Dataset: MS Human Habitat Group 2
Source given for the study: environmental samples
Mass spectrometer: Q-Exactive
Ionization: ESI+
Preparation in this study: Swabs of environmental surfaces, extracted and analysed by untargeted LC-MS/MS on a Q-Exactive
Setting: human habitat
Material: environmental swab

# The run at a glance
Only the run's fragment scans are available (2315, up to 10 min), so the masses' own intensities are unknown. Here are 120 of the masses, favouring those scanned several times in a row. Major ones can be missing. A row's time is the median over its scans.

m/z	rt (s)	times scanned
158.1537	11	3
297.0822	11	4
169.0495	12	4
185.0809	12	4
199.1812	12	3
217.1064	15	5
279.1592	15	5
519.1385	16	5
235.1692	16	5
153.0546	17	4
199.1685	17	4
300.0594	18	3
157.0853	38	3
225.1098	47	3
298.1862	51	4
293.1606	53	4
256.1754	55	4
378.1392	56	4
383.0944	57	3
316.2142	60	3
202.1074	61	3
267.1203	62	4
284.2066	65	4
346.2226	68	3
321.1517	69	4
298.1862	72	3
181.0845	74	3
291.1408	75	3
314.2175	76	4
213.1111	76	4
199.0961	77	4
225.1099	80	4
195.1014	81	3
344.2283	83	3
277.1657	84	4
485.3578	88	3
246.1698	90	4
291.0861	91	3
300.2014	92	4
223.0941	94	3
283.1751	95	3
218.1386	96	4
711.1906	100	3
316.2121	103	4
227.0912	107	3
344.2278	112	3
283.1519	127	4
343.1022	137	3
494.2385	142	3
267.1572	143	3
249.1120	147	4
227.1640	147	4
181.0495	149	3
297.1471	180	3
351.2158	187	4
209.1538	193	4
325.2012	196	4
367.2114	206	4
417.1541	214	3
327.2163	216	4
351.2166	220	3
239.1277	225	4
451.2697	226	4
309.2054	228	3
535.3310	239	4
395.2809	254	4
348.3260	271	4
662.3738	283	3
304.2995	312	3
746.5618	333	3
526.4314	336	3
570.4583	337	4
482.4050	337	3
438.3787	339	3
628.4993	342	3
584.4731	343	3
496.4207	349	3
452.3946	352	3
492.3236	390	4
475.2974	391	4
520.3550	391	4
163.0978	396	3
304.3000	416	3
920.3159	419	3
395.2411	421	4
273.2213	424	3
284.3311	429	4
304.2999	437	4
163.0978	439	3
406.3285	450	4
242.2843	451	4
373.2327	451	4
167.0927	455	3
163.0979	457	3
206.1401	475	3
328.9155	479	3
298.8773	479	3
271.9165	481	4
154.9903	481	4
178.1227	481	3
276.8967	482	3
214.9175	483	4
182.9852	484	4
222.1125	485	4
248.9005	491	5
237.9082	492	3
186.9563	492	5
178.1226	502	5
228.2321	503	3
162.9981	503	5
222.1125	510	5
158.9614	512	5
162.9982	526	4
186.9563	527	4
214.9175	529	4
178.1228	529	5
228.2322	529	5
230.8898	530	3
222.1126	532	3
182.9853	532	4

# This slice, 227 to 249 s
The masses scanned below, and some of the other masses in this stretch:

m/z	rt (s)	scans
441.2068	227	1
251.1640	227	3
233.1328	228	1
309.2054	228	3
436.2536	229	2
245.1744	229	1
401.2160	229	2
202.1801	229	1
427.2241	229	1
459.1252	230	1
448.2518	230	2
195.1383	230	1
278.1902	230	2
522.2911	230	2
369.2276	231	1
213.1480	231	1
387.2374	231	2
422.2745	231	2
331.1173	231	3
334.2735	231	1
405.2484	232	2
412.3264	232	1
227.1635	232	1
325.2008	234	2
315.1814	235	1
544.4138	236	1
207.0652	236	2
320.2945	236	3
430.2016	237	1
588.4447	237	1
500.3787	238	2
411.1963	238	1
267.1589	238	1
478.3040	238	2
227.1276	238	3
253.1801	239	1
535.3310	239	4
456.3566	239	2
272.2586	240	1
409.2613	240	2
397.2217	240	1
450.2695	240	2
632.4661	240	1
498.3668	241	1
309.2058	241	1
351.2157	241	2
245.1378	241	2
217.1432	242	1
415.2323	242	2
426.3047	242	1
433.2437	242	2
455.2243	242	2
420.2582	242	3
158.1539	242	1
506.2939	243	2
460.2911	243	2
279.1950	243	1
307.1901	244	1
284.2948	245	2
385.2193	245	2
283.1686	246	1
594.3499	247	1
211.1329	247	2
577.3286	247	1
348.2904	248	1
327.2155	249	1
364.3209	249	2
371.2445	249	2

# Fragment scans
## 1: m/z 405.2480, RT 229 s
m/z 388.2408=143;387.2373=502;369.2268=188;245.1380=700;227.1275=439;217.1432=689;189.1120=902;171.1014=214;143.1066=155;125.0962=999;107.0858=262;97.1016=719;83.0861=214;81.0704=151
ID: Tentative composition C20H37O8+.
Annotated peaks: 81.0704 C6H9+; 83.0861 C6H11+; 97.1016 C7H13+; 107.0858 C8H11+; 125.0962 C8H13O+; 143.1066 C8H15O2+; 171.1014 C9H15O3+; 189.1120 C9H17O4+; 217.1432 C11H21O4+; 227.1275 C12H19O4+; 245.1380 C12H21O5+; 369.2268 C20H33O6+; 387.2373 C20H35O7+

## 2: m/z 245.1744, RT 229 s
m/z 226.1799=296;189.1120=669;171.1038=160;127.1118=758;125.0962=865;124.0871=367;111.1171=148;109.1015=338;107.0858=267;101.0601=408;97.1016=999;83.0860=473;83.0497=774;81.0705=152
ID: Losses from the precursor: C4H8 to 189.1120. Tentative formulas, best first: C13H25O4+ 0.71. Top candidate: [M+H]+ of C13H24O4. Under C13H25O4+: assigned ions: 189.1120 C9H17O4+, 127.1118 C8H15O+, 125.0962 C8H13O+, 111.1171 C8H15+, 109.1015 C8H13+, 107.0858 C8H11+, 101.0601 C5H9O2+, 97.1016 C7H13+, 83.0860 C6H11+, 83.0497 C5H7O+, 81.0705 C6H9+. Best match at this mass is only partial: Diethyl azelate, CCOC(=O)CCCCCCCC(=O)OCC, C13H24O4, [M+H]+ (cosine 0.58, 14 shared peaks). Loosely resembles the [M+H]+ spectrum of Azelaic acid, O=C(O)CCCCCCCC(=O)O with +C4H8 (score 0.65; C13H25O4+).

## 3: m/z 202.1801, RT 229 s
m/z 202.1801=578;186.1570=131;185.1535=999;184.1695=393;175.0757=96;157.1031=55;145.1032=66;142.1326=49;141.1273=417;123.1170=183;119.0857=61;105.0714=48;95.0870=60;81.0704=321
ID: [M+H]+ of C11H23NO2; a weak lead is N-(2-hydroxyethyl)nonanamide, CCCCCCCCC(=O)NCCO or something close to it.
Annotated peaks: 81.0704 C6H9+; 123.1170 C9H15+; 141.1273 C9H17O+; 184.1695 C11H22NO+; 185.1535 C11H21O2+; 202.1801 C11H24NO2+ (precursor)
Structure candidates for C11H23NO2 [M+H]+, most likely first: N-(2-hydroxyethyl)nonanamide, CCCCCCCCC(=O)NCCO 41%; 2-aminoethyl nonanoate, CCCCCCCCC(=O)OCCN 5%; not listed 54%

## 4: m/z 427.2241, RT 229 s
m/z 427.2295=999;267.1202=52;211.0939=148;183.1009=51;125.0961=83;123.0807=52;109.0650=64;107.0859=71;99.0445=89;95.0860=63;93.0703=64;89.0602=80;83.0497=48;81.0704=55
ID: Low-mass fragments fit 125.0961 C8H13O+, 123.0807 C8H11O+, 109.0650 C7H9O+, 107.0859 C8H11+, 99.0445 C5H7O2+, 95.0860 C7H11+, 93.0703 C7H9+, 89.0602 C4H9O2+, 83.0497 C5H7O+, 81.0704 C6H9+. Possible markers: 89.0602 (polyethylene glycol unit).

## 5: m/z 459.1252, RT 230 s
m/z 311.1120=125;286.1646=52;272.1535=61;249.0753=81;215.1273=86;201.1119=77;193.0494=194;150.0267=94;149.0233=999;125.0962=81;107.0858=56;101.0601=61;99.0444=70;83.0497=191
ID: Tentative formulas, best first: C18H23N2O12+ 0.58. Top candidate: [M+H]+ of C18H22N2O12. Under C18H23N2O12+: fragments: 311.1120 C15H19O7+, 249.0753 C13H13O5+, 215.1273 C11H19O4+, 201.1119 C10H17O4+, 193.0494 C10H9O4+, 149.0233 C8H5O3+, 125.0962 C8H13O+, 107.0858 C8H11+, 101.0601 C5H9O2+, 99.0444 C5H7O2+, 83.0497 C5H7O+.

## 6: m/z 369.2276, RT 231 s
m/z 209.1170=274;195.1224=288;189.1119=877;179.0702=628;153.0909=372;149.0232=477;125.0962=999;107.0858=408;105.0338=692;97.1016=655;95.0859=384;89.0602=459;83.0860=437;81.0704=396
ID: Tentative formulas, best first: C20H33O6+ 0.85. Under C20H33O6+: fragments: 209.1170 C12H17O3+, 195.1224 C8H19O5+, 189.1119 C9H17O4+, 179.0702 C10H11O3+, 153.0909 C9H13O2+, 149.0232 C8H5O3+, 125.0962 C8H13O+, 107.0858 C8H11+, 105.0338 C7H5O+, 97.1016 C7H13+, 95.0859 C7H11+, 89.0602 C4H9O2+, 83.0860 C6H11+, 81.0704 C6H9+. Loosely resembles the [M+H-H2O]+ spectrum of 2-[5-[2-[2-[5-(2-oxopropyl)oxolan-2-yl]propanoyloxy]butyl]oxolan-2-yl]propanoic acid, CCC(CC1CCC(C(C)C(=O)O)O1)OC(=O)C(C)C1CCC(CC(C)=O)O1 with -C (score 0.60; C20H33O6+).

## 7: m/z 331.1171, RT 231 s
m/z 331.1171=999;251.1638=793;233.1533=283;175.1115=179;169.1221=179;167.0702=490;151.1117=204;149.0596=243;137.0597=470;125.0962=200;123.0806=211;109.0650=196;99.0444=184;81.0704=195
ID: C18H19O6+; most likely C18H18O6 as [M+H]+. No structure assigned. A better scan would help confirm this.
Annotated peaks: 81.0704 C6H9+; 99.0444 C5H7O2+; 109.0650 C7H9O+; 123.0806 C8H11O+; 125.0962 C8H13O+; 137.0597 C8H9O2+; 149.0596 C9H9O2+; 151.1117 C10H15O+; 167.0702 C9H11O3+; 175.1115 C12H15O+; 331.1171 C18H19O6+ (precursor)

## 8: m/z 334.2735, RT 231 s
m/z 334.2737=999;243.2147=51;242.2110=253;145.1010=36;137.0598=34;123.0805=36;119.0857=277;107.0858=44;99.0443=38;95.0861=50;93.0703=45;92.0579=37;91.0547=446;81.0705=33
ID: C21H36NO2+; most likely C21H36NO2 as [M]+. No structure assigned.
Annotated peaks: 81.0705 C6H9+; 91.0547 C7H7+; 93.0703 C7H9+; 95.0861 C7H11+; 99.0443 C5H7O2+; 107.0858 C8H11+; 119.0857 C9H11+; 123.0805 C8H11O+; 137.0598 C8H9O2+; 145.1010 C11H13+; 242.2110 C14H28NO2+; 334.2737 C21H36NO2+ (precursor)
Structure candidates for C21H36NO2 [M]+, most likely first: C[N+](C)(CCCCCCCCCCCC(=O)O)Cc1ccccc1 (in silico) 21%; not listed 79%

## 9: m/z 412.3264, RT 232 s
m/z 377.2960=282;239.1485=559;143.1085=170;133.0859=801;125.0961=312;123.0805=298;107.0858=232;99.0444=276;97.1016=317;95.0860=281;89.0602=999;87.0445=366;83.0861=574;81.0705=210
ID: Low-mass fragments fit 125.0961 C8H13O+, 123.0805 C8H11O+, 107.0858 C8H11+, 99.0444 C5H7O2+, 97.1016 C7H13+, 95.0860 C7H11+, 89.0602 C4H9O2+, 87.0445 C4H7O2+, 83.0861 C6H11+, 81.0705 C6H9+. Possible markers: 89.0602 (polyethylene glycol unit).

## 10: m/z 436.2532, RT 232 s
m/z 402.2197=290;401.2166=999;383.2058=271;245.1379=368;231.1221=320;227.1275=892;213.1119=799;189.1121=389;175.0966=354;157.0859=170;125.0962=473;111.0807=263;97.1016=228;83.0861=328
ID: Tentative composition C20H38NO9+.
Annotated peaks: 83.0861 C6H11+; 97.1016 C7H13+; 111.0807 C7H11O+; 125.0962 C8H13O+; 157.0859 C8H13O3+; 175.0966 C8H15O4+; 189.1121 C9H17O4+; 213.1119 C11H17O4+; 227.1275 C12H19O4+; 231.1221 C11H19O5+; 245.1379 C12H21O5+; 383.2058 C20H31O7+; 401.2166 C20H33O8+

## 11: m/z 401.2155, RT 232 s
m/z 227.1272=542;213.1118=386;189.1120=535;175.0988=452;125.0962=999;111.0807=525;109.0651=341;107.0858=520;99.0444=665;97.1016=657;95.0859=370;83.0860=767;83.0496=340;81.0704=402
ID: C20H33O8+; most likely C20H32O8 as [M+H]+. No structure assigned. A better scan would help confirm this.
Annotated peaks: 81.0704 C6H9+; 83.0496 C5H7O+; 83.0860 C6H11+; 95.0859 C7H11+; 97.1016 C7H13+; 99.0444 C5H7O2+; 107.0858 C8H11+; 109.0651 C7H9O+; 111.0807 C7H11O+; 125.0962 C8H13O+; 189.1120 C9H17O4+; 213.1118 C11H17O4+; 227.1272 C12H19O4+
Structure candidates for C20H32O8 [M+H]+, most likely first: (AA-BD)2 cylic, O=C1CCCCC(=O)OCCCCOC(=O)CCCCC(=O)OCCCCO1 36%; not listed 64%

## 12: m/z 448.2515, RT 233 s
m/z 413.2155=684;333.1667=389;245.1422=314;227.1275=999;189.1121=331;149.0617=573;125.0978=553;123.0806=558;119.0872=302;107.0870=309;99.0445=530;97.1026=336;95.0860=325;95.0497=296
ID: Tentative composition C21H38NO9+. A better scan would help confirm this.
Annotated peaks: 95.0497 C6H7O+; 95.0860 C7H11+; 99.0445 C5H7O2+; 123.0806 C8H11O+; 189.1121 C9H17O4+; 227.1275 C12H19O4+; 245.1422 C15H19NO2+•; 413.2155 C21H33O8+

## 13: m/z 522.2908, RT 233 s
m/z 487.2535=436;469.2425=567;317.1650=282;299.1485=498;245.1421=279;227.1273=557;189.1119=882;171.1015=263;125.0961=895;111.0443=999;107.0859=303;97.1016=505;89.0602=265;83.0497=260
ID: Tentative composition C24H44NO11+.
Annotated peaks: 83.0497 C5H7O+; 89.0602 C4H9O2+; 97.1016 C7H13+; 107.0859 C8H11+; 111.0443 C6H7O2+; 125.0961 C8H13O+; 171.1015 C9H15O3+; 189.1119 C9H17O4+; 227.1273 C12H19O4+; 245.1421 C15H19NO2+•; 299.1485 C15H23O6+; 469.2425 C24H37O9+; 487.2535 C24H39O10+

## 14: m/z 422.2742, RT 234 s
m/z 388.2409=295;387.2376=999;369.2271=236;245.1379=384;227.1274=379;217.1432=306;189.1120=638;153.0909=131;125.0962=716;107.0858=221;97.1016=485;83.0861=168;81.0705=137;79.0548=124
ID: Tentative composition C20H40NO8+.
Annotated peaks: 79.0548 C6H7+; 81.0705 C6H9+; 83.0861 C6H11+; 97.1016 C7H13+; 107.0858 C8H11+; 125.0962 C8H13O+; 153.0909 C9H13O2+; 189.1120 C9H17O4+; 217.1432 C11H21O4+; 227.1274 C12H19O4+; 245.1379 C12H21O5+; 369.2271 C20H33O6+; 387.2376 C20H35O7+

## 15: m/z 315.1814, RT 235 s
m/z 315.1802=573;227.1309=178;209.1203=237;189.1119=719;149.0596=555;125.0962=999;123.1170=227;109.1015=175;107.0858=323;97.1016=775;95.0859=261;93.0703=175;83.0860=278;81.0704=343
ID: Low-mass fragments fit 125.0962 C8H13O+, 123.1170 C9H15+, 109.1015 C8H13+, 107.0858 C8H11+, 97.1016 C7H13+, 95.0859 C7H11+, 93.0703 C7H9+, 83.0860 C6H11+, 81.0704 C6H9+. Tentative formulas, best first: C16H27O6+ 0.36.

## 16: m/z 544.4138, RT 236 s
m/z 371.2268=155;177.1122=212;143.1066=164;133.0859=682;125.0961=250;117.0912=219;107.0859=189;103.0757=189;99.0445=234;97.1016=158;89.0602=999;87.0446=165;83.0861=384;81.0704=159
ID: Low-mass fragments fit 125.0961 C8H13O+, 117.0912 C6H13O2+, 107.0859 C8H11+, 103.0757 C5H11O2+, 99.0445 C5H7O2+, 97.1016 C7H13+, 89.0602 C4H9O2+, 87.0446 C4H7O2+, 83.0861 C6H11+, 81.0704 C6H9+. Possible markers: 89.0602 (polyethylene glycol unit).

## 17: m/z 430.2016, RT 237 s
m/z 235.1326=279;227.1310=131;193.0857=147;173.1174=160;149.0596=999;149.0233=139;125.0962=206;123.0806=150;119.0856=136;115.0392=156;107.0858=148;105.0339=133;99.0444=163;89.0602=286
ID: Tentative formulas, best first: C27H28NO4+ 0.81. Top candidate: [M+H]+ of C27H27NO4. Under C27H28NO4+: fragment formulas: 235.1326 C14H19O3+, 193.0857 C11H13O3+, 173.1174 C9H17O3+, 149.0596 C9H9O2+, 149.0233 C8H5O3+, 125.0962 C8H13O+, 123.0806 C8H11O+, 119.0856 C9H11+, 115.0392 C5H7O3+, 107.0858 C8H11+, 105.0339 C7H5O+, 99.0444 C5H7O2+.

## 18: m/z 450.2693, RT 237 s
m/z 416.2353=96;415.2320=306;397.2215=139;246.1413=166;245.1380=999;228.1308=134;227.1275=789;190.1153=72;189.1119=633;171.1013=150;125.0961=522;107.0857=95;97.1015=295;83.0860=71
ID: Tentative composition C21H40NO9+.
Annotated peaks: 83.0860 C6H11+; 97.1015 C7H13+; 107.0857 C8H11+; 125.0961 C8H13O+; 171.1013 C9H15O3+; 189.1119 C9H17O4+; 227.1275 C12H19O4+; 245.1380 C12H21O5+; 397.2215 C21H33O7+; 415.2320 C21H35O8+

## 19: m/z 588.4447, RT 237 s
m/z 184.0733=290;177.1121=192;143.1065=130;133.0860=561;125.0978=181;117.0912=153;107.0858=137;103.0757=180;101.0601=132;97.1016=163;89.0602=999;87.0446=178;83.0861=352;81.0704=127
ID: Low-mass fragments fit 117.0912 C6H13O2+, 107.0858 C8H11+, 103.0757 C5H11O2+, 101.0601 C5H9O2+, 97.1016 C7H13+, 89.0602 C4H9O2+, 87.0446 C4H7O2+, 83.0861 C6H11+, 81.0704 C6H9+. Possible markers: 89.0602 (polyethylene glycol unit). Tentative formulas, best first: C32H62NO8+ 0.21.

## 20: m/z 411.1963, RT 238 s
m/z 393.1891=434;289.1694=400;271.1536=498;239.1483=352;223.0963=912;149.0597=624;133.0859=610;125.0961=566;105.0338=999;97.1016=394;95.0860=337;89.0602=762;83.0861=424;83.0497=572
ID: Tentative formulas, best first: C16H31N2O10+ 0.62. Top candidate: [M+H]+ of C16H30N2O10. Under C16H31N2O10+: peaks explained: 393.1891 C16H29N2O9+, 271.1536 C14H23O5+, 239.1483 C10H23O6+, 223.0963 C12H15O4+, 149.0597 C9H9O2+, 125.0961 C8H13O+, 105.0338 C7H5O+, 97.1016 C7H13+, 95.0860 C7H11+, 89.0602 C4H9O2+, 83.0861 C6H11+, 83.0497 C5H7O+.

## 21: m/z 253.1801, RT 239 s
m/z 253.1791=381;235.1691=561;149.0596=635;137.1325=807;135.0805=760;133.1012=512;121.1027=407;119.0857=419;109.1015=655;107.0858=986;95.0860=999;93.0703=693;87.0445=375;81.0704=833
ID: C15H25O3+; most likely C15H24O3 as [M+H]+. No structure assigned.
Annotated peaks: 81.0704 C6H9+; 87.0445 C4H7O2+; 93.0703 C7H9+; 95.0860 C7H11+; 107.0858 C8H11+; 109.1015 C8H13+; 119.0857 C9H11+; 135.0805 C9H11O+; 137.1325 C10H17+; 235.1691 C15H23O2+; 253.1791 C15H25O3+ (precursor)

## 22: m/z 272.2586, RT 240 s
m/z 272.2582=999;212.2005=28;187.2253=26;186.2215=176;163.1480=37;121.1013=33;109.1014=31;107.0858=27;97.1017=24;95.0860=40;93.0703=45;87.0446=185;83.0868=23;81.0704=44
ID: Composition C16H34NO2+; not identified further.
Annotated peaks: 81.0704 C6H9+; 87.0446 C4H7O2+; 93.0703 C7H9+; 95.0860 C7H11+; 97.1017 C7H13+; 107.0858 C8H11+; 109.1014 C8H13+; 121.1013 C9H13+; 186.2215 C12H28N+; 212.2005 C13H26NO+; 272.2582 C16H34NO2+ (precursor)
Structure candidates for C16H34NO2 [M]+, most likely first: 3-carboxypropyl-decyl-dimethylazanium, CCCCCCCCCC[N+](C)(C)CCCC(=O)O 24%; not listed 76%

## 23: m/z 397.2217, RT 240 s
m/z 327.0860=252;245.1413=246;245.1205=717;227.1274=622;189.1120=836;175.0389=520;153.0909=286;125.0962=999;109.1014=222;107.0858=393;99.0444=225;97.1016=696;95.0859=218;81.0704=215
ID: Low-mass fragments fit 125.0962 C8H13O+, 109.1014 C8H13+, 107.0858 C8H11+, 99.0444 C5H7O2+, 97.1016 C7H13+, 95.0859 C7H11+, 81.0704 C6H9+.

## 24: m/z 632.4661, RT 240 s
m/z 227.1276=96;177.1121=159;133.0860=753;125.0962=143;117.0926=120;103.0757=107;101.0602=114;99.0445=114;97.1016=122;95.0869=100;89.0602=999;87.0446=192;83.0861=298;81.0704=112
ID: Low-mass fragments fit 125.0962 C8H13O+, 103.0757 C5H11O2+, 101.0602 C5H9O2+, 99.0445 C5H7O2+, 97.1016 C7H13+, 89.0602 C4H9O2+, 87.0446 C4H7O2+, 83.0861 C6H11+, 81.0704 C6H9+. Possible markers: 89.0602 (polyethylene glycol unit).

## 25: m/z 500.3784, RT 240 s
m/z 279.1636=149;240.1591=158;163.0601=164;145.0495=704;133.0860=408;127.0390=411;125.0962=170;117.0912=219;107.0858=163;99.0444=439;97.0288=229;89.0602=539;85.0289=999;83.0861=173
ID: C24H54NO9+; most likely C24H50O9 as [M+NH4]+. No structure assigned. A better scan would help confirm this.
Annotated peaks: 83.0861 C6H11+; 85.0289 C4H5O2+; 89.0602 C4H9O2+; 97.0288 C5H5O2+; 99.0444 C5H7O2+; 107.0858 C8H11+; 117.0912 C6H13O2+; 125.0962 C8H13O+; 127.0390 C6H7O3+; 145.0495 C6H9O4+; 163.0601 C6H11O5+; 240.1591 C13H22NO3+
Structure candidates for C24H50O9 [M+NH4]+, most likely first: PPG (8), CC(O)COC(C)COC(C)COC(C)COC(C)COC(C)COC(C)COC(C)CO 15%; OCCCOCCCOCCCOCCCOCCCOCCCOCCCOCCCO 3%; not listed 82%

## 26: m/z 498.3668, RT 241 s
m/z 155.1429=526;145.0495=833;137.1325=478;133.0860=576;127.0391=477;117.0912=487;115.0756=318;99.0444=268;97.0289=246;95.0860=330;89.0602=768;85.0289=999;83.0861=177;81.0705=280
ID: Low-mass fragments fit 137.1325 C10H17+, 127.0391 C6H7O3+, 117.0912 C6H13O2+, 115.0756 C6H11O2+, 99.0444 C5H7O2+, 97.0289 C5H5O2+, 95.0860 C7H11+, 89.0602 C4H9O2+, 85.0289 C4H5O2+, 83.0861 C6H11+, 81.0705 C6H9+. Possible markers: 89.0602 (polyethylene glycol unit).

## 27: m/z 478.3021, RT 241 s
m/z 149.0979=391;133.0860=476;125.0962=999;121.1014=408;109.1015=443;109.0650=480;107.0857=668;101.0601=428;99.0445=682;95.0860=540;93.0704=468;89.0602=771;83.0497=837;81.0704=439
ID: Low-mass fragments fit 125.0962 C8H13O+, 121.1014 C9H13+, 109.1015 C8H13+, 109.0650 C7H9O+, 107.0857 C8H11+, 101.0601 C5H9O2+, 99.0445 C5H7O2+, 95.0860 C7H11+, 93.0704 C7H9+, 89.0602 C4H9O2+, 83.0497 C5H7O+, 81.0704 C6H9+. Possible markers: 89.0602 (polyethylene glycol unit). Tentative formulas, best first: C23H44NO9+ 0.49. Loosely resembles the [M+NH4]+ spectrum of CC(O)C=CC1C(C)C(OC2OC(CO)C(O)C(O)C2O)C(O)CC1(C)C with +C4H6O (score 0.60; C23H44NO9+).

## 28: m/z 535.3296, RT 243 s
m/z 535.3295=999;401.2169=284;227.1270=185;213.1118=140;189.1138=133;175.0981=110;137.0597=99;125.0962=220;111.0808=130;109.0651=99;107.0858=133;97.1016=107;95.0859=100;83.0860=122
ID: Low-mass fragments fit 125.0962 C8H13O+, 111.0808 C7H11O+, 109.0651 C7H9O+, 107.0858 C8H11+, 97.1016 C7H13+, 95.0859 C7H11+, 83.0860 C6H11+.

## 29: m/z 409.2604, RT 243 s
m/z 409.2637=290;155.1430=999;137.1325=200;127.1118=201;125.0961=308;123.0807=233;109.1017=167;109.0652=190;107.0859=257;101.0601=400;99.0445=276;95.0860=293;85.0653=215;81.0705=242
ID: Tentative composition C23H37O6+. The call may need more than this one scan.
Annotated peaks: 81.0705 C6H9+; 85.0653 C5H9O+; 95.0860 C7H11+; 99.0445 C5H7O2+; 101.0601 C5H9O2+; 107.0859 C8H11+; 109.0652 C7H9O+; 109.1017 C8H13+; 123.0807 C8H11O+; 125.0961 C8H13O+; 127.1118 C8H15O+; 137.1325 C10H17+; 155.1430 C10H19O+; 409.2637 C23H37O6+ (precursor)

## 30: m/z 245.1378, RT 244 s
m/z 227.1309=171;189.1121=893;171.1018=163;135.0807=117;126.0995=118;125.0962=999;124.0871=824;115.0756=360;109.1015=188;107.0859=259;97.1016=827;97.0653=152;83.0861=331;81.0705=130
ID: Losses from the precursor: C6H10O5 to 83.0861. Tentative formulas, best first: C12H21O5+ 0.90. Top candidate: [M+H]+ of C12H20O5. Under C12H21O5+: assigned ions: 189.1121 C9H17O4+, 171.1018 C9H15O3+, 135.0807 C9H11O+, 125.0962 C8H13O+, 115.0756 C6H11O2+, 109.1015 C8H13+, 107.0859 C8H11+, 97.1016 C7H13+, 97.0653 C6H9O+, 83.0861 C6H11+, 81.0705 C6H9+. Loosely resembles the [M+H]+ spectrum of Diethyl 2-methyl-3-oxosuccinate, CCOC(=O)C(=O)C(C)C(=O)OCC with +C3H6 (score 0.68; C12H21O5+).

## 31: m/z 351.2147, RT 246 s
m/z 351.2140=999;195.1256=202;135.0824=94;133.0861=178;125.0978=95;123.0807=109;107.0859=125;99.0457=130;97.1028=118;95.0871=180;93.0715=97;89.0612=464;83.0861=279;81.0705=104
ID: Low-mass fragments fit 123.0807 C8H11O+, 107.0859 C8H11+, 83.0861 C6H11+, 81.0705 C6H9+.

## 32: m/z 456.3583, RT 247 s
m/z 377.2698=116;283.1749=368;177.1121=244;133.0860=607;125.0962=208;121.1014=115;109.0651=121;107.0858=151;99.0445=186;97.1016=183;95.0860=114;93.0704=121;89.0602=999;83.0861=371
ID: Low-mass fragments fit 125.0962 C8H13O+, 121.1014 C9H13+, 109.0651 C7H9O+, 107.0858 C8H11+, 99.0445 C5H7O2+, 97.1016 C7H13+, 95.0860 C7H11+, 93.0704 C7H9+, 89.0602 C4H9O2+, 83.0861 C6H11+. Possible markers: 89.0602 (polyethylene glycol unit).

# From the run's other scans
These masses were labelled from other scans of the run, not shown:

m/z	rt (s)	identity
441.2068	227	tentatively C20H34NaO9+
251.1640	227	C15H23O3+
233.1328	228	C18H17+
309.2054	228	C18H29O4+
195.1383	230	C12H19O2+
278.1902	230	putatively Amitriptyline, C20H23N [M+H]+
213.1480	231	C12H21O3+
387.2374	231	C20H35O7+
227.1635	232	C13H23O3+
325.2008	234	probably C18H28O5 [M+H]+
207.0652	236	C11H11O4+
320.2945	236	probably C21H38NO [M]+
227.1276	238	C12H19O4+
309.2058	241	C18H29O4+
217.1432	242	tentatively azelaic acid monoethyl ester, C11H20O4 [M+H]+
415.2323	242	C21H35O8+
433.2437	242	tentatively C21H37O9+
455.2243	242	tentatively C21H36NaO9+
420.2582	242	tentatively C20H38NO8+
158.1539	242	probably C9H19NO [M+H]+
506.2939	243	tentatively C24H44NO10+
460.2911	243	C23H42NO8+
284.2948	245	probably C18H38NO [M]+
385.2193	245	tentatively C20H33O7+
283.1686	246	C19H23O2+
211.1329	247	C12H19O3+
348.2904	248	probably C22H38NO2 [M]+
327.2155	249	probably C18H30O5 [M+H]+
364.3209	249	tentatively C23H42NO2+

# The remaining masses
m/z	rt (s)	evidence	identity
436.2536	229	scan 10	tentatively C20H38NO9+
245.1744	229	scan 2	not assigned
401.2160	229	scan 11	probably C20H32O8 [M+H]+
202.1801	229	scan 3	tentatively N-(2-hydroxyethyl)nonanamide or an isomer, C11H23NO2 [M+H]+
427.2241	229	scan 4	not assigned
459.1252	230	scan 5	not assigned
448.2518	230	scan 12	tentatively C21H38NO9+
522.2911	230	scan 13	tentatively C24H44NO11+
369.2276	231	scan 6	not assigned
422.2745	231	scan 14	tentatively C20H40NO8+
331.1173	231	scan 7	probably C18H18O6 [M+H]+
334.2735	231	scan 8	probably C21H36NO2 [M]+
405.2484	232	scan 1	tentatively C20H37O8+
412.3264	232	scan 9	not assigned
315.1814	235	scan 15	not assigned
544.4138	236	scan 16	not assigned
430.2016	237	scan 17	not assigned
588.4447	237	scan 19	not assigned
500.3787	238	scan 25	probably C24H50O9 [M+NH4]+
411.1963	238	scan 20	not assigned
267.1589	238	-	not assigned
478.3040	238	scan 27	not assigned
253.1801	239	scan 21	probably C15H24O3 [M+H]+
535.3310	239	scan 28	not assigned
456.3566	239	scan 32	not assigned
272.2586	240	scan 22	C16H34NO2+
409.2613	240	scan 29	tentatively C23H37O6+
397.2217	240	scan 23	not assigned
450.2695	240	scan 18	tentatively C21H40NO9+
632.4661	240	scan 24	not assigned
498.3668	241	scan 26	not assigned
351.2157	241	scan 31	not assigned
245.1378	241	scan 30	not assigned
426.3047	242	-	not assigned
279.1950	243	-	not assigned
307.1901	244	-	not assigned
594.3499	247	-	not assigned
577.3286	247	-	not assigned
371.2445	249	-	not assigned